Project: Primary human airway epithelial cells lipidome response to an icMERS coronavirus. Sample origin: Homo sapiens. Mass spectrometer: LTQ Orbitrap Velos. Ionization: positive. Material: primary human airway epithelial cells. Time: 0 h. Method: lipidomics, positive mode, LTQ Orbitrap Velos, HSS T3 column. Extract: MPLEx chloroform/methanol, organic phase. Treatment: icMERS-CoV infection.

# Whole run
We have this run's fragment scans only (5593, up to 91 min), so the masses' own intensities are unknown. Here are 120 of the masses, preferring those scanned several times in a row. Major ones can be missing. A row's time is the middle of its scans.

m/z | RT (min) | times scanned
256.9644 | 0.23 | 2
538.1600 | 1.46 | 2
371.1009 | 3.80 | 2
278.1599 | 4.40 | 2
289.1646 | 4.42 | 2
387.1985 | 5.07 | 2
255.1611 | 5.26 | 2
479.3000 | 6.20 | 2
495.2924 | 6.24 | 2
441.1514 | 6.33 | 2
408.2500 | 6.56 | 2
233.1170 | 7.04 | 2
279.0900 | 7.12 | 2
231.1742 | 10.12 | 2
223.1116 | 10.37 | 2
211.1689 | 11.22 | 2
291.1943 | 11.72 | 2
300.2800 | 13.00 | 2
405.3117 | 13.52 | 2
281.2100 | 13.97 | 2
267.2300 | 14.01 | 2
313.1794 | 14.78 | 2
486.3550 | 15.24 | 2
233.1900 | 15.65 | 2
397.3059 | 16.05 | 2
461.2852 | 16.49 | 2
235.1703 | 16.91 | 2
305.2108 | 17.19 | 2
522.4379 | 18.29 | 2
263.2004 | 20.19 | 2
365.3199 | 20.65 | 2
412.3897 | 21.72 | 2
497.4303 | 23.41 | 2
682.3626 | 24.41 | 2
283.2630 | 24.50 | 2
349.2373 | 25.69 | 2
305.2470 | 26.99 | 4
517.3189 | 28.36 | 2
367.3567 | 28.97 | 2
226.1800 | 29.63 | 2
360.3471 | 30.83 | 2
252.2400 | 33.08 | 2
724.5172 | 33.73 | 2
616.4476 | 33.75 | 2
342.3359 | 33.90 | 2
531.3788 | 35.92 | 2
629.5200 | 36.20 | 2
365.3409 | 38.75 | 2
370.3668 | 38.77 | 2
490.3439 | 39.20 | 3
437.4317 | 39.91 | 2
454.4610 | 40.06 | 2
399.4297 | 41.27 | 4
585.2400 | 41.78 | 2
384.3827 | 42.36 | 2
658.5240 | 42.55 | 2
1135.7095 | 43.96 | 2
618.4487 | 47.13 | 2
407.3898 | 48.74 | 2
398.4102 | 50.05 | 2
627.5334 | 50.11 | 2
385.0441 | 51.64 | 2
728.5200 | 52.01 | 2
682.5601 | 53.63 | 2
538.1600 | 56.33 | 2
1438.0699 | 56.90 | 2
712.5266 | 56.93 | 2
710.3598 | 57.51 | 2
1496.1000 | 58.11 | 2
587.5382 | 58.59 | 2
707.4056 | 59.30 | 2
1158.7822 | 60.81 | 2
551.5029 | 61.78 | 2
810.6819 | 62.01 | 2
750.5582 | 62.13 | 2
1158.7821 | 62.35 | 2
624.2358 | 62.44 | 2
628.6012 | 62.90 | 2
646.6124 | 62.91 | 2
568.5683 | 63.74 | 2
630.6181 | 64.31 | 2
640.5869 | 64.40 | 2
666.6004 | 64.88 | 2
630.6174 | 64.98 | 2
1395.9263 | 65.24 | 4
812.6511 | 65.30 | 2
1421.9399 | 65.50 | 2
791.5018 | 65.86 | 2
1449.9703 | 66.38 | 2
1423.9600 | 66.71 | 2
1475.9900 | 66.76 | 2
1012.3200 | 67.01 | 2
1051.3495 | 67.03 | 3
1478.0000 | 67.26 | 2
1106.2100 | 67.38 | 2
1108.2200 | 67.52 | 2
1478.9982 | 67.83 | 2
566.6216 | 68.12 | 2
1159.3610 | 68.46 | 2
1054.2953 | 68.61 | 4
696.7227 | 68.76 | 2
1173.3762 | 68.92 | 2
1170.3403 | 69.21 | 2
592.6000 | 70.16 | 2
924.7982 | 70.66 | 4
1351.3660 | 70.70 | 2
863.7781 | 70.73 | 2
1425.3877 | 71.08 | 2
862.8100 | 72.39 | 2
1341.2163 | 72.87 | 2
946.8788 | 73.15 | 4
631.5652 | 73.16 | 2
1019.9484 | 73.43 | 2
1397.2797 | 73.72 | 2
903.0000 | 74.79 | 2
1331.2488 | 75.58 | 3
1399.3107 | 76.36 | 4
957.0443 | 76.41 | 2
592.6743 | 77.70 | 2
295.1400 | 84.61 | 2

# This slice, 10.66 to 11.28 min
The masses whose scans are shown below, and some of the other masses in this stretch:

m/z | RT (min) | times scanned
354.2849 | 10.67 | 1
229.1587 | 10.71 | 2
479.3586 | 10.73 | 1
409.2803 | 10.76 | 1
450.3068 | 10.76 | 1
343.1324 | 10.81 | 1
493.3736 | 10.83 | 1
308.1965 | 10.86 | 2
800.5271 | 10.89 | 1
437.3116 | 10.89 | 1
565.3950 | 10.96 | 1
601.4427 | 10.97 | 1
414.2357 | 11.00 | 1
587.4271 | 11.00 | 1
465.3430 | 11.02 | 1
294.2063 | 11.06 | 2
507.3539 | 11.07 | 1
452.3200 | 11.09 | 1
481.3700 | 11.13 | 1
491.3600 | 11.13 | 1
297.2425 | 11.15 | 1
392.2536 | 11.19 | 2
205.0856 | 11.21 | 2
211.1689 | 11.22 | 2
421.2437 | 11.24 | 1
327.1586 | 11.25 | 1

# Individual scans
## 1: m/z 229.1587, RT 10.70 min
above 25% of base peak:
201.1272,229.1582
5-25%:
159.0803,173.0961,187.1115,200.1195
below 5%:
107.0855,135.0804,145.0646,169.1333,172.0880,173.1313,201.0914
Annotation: Ion formula C16H21O+; adduct and structure open. Estimated probability 0.99.
Annotated peaks: 229.1582: C16H21O+ precursor | 201.1272: C14H17O+ (loss of C2H4) | 200.1195: C14H16O+• | 187.1115: C13H15O+ (loss of C3H6) | 173.0961: C12H13O+ (loss of C4H8) | 159.0803: C11H11O+ (loss of C5H10) | 145.0646: C10H9O+ (loss of C6H12) | 135.0804: C9H11O+ (loss of C7H10) | 107.0855: C8H11+

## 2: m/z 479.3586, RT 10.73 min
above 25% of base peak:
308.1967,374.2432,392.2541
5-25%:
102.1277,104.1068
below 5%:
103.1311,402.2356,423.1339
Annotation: Fragments with one fitting formula: 104.1068 C5H14NO+, 102.1277 C6H16N+. Formula candidates: C26H47N4O4+, score 0.30. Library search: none.

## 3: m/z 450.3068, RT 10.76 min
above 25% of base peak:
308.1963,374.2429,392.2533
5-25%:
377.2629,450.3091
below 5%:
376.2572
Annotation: No confident formula. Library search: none.

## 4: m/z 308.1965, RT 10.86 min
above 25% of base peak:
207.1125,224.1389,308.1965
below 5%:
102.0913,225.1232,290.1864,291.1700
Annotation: Ion formula C16H26N3O3+; adduct and structure open. Estimated probability 1.00.
Annotated peaks: 308.1965: C16H26N3O3+ precursor | 291.1700: C16H23N2O3+ (loss of NH3) | 290.1864: C16H24N3O2+ (loss of H2O) | 224.1389: C11H18N3O2+ (loss of C5H8O) | 207.1125: C11H15N2O2+ | 102.0913: C5H12NO+

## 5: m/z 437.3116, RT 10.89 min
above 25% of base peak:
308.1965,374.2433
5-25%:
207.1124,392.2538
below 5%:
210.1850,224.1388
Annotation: Losses from the precursor: C2H7N to 392.2538. Formula candidates: C23H41N4O4+, score 0.69. The first would be C23H40N4O4 as [M+H]+. If C23H41N4O4+: fragment formulas: 392.2538 C21H34N3O4+, 374.2433 C21H32N3O3+, 308.1965 C16H26N3O3+, 224.1388 C11H18N3O2+, 207.1124 C11H15N2O2+. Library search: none.

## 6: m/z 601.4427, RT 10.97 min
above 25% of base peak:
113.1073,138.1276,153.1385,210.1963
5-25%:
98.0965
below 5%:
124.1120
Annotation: Fragments with one fitting formula: 153.1385 C9H17N2+, 138.1276 C9H16N+, 113.1073 C6H13N2+, 98.0965 C6H12N+. No confident formula. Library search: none.

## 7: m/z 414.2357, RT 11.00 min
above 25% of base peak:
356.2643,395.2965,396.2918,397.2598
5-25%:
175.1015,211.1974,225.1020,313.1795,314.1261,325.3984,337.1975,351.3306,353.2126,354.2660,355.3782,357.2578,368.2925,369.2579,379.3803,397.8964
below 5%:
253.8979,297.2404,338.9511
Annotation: Tentative composition C21H33N3NaO4+. Another ion of the same compound would help confirm this.

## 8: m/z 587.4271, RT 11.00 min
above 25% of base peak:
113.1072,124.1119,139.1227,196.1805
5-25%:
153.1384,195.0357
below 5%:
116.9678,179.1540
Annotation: Fragments with one fitting formula: 153.1384 C9H17N2+, 139.1227 C8H15N2+, 124.1119 C8H14N+, 113.1072 C6H13N2+. No confident formula. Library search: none.

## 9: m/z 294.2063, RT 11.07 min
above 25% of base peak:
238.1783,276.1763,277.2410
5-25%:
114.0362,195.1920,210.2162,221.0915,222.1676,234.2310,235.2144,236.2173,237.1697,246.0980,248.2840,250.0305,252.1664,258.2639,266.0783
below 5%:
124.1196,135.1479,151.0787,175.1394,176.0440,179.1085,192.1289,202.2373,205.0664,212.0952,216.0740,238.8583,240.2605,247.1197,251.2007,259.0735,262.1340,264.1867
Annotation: Tentative composition C17H28NO3+. Some main peaks are unassigned, so the spectrum may be mixed.

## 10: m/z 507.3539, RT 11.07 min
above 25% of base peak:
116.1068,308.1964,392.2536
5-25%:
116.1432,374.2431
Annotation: Fragments with one fitting formula: 116.1432 C7H18N+, 116.1068 C6H14NO+. Formula candidates: C27H47N4O5+, score 0.20. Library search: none.

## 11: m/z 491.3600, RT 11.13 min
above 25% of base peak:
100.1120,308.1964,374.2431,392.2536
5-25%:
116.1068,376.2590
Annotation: Fragments with one fitting formula: 116.1068 C6H14NO+, 100.1120 C6H14N+. No confident formula. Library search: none.

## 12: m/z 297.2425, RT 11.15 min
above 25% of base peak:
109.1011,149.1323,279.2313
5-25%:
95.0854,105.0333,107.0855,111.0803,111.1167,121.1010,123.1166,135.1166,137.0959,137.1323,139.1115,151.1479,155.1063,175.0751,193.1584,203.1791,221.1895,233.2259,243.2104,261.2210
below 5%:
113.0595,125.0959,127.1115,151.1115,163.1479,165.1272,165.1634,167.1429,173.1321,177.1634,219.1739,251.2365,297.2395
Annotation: Ion C18H33O3+, likely [M+H]+ of C18H32O3; structure open. Estimated probability 0.77.
Annotated peaks: 297.2395: C18H33O3+ precursor | 279.2313: C18H31O2+ (loss of H2O) | 261.2210: C18H29O+ (loss of 2 H2O) | 243.2104: C18H27+ (loss of 3 H2O) | 233.2259: C17H29+ (loss of CH2O2 + H2O) | 221.1895: C15H25O+ (loss of C3H8O2) | 203.1791: C15H23+ | 193.1584: C13H21O+ | 163.1479: C12H19+ | 155.1063: C9H15O2+ | 151.1479: C11H19+ | 151.1115: C10H15O+ | 149.1323: C11H17+ | 139.1115: C9H15O+ | 137.1323: C10H17+ | 137.0959: C9H13O+ | 135.1166: C10H15+ | 127.1115: C8H15O+ | 125.0959: C8H13O+ | 123.1166: C9H15+ | 121.1010: C9H13+ | 111.1167: C8H15+ | 111.0803: C7H11O+ | 109.1011: C8H13+ | 107.0855: C8H11+ | 105.0333: C7H5O+ | 95.0854: C7H11+

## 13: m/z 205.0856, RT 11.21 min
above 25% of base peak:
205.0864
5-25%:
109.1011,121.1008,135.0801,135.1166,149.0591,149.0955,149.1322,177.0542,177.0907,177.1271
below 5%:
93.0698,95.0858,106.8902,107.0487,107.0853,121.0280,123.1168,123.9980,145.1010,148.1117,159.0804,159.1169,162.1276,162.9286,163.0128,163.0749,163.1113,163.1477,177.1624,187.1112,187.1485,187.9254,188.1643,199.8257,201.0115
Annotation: Tentative composition C12H13O3+. Estimated probability 0.62.
Annotated peaks: 205.0864: C12H13O3+ precursor | 177.0907: C11H13O2+ (loss of CO) | 177.0542: C10H9O3+ (loss of C2H4) | 163.0749: C10H11O2+ (loss of C2H2O) | 159.0804: C11H11O+ (loss of CH2O2) | 149.0955: C10H13O+ (loss of C2O2) | 149.0591: C9H9O2+ (loss of C3H4O) | 135.0801: C9H11O+ (loss of C3H2O2) | 121.1008: C9H13+ (loss of C3O3) | 121.0280: C7H5O2+ (loss of C5H8O) | 107.0853: C8H11+ (loss of C4H2O3) | 107.0487: C7H7O+ (loss of C5H6O2) | 93.0698: C7H9+
Structure candidates for C12H14O4 [M+H-H2O]+, most likely first: 4-(4-ethoxyphenyl)-4-oxobutanoic acid, CCOc1ccc(C(=O)CCC(=O)O)cc1 (0.17) | other (0.83)

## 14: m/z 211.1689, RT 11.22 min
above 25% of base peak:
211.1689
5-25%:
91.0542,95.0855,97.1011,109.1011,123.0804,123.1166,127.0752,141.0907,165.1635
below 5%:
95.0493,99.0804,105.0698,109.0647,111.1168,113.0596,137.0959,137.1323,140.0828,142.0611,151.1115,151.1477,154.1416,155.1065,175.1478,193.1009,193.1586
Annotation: Ion C13H23O2+, likely [M+H]+ of C13H22O2; structure open. Estimated probability 0.97.
Annotated peaks: 211.1689: C13H23O2+ precursor | 193.1586: C13H21O+ (loss of H2O) | 165.1635: C12H21+ (loss of CH2O2) | 155.1065: C9H15O2+ (loss of C4H8) | 151.1477: C11H19+ (loss of C2H4O2) | 151.1115: C10H15O+ (loss of C3H8O) | 141.0907: C8H13O2+ (loss of C5H10) | 137.1323: C10H17+ (loss of C3H6O2) | 137.0959: C9H13O+ (loss of C4H10O) | 127.0752: C7H11O2+ (loss of C6H12) | 123.1166: C9H15+ (loss of C4H8O2) | 123.0804: C8H11O+ (loss of C5H12O) | 113.0596: C6H9O2+ (loss of C7H14) | 111.1168: C8H15+ | 109.1011: C8H13+ | 109.0647: C7H9O+ | 105.0698: C8H9+ | 99.0804: C6H11O+ | 97.1011: C7H13+ | 95.0855: C7H11+ | 95.0493: C6H7O+ | 91.0542: C7H7+
Structure candidates for C13H22O2 [M+H]+, most likely first: 2-heptyl-3,4-dimethyl-2H-furan-5-one, CCCCCCCC1OC(=O)C(C)=C1C (0.18) | 5-methyl-3-(5-methylheptyl)furan-2(5H)-one, CCC(C)CCCCC1=CC(C)OC1=O (0.07) | other (0.75)

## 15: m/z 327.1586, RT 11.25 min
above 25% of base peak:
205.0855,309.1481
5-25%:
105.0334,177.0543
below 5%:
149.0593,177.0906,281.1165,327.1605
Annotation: Ion C20H23O4+, likely [M+H]+ of C20H22O4; structure open. Estimated probability 1.00.
Annotated peaks: 327.1605: C20H23O4+ precursor | 309.1481: C20H21O3+ (loss of H2O) | 205.0855: C12H13O3+ | 177.0543: C10H9O3+ | 149.0593: C9H9O2+ | 105.0334: C7H5O+
Structure candidates for C20H22O4 [M+H]+, most likely first: CCOc1ccc(C(=O)CCC(=O)c2ccc(OCC)cc2)cc1 (in silico) (0.21) | other (0.79)

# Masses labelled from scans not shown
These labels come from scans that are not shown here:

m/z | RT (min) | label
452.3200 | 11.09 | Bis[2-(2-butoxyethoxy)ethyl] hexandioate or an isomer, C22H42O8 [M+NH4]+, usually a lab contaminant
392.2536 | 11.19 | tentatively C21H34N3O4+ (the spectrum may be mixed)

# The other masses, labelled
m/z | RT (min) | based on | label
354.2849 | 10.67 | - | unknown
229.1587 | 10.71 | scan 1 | C16H21O+
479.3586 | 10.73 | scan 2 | unknown
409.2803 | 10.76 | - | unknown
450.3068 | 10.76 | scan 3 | unknown
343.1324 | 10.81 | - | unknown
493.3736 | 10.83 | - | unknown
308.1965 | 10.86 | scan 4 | C16H26N3O3+
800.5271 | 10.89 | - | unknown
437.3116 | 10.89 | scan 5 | unknown
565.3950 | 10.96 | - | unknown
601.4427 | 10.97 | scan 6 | unknown
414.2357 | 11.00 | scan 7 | tentatively C21H33N3NaO4+
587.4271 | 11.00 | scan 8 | unknown
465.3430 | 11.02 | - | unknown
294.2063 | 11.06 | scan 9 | tentatively C17H28NO3+ (the spectrum may be mixed)
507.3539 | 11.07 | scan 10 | unknown
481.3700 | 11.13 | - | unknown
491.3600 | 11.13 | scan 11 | unknown
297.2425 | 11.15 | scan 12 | probably C18H32O3 [M+H]+
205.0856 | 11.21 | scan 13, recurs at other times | tentatively C12H13O3+ (perhaps background, or a peak's tail)
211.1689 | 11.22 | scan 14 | probably C13H22O2 [M+H]+
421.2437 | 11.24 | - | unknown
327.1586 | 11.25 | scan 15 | probably C20H22O4 [M+H]+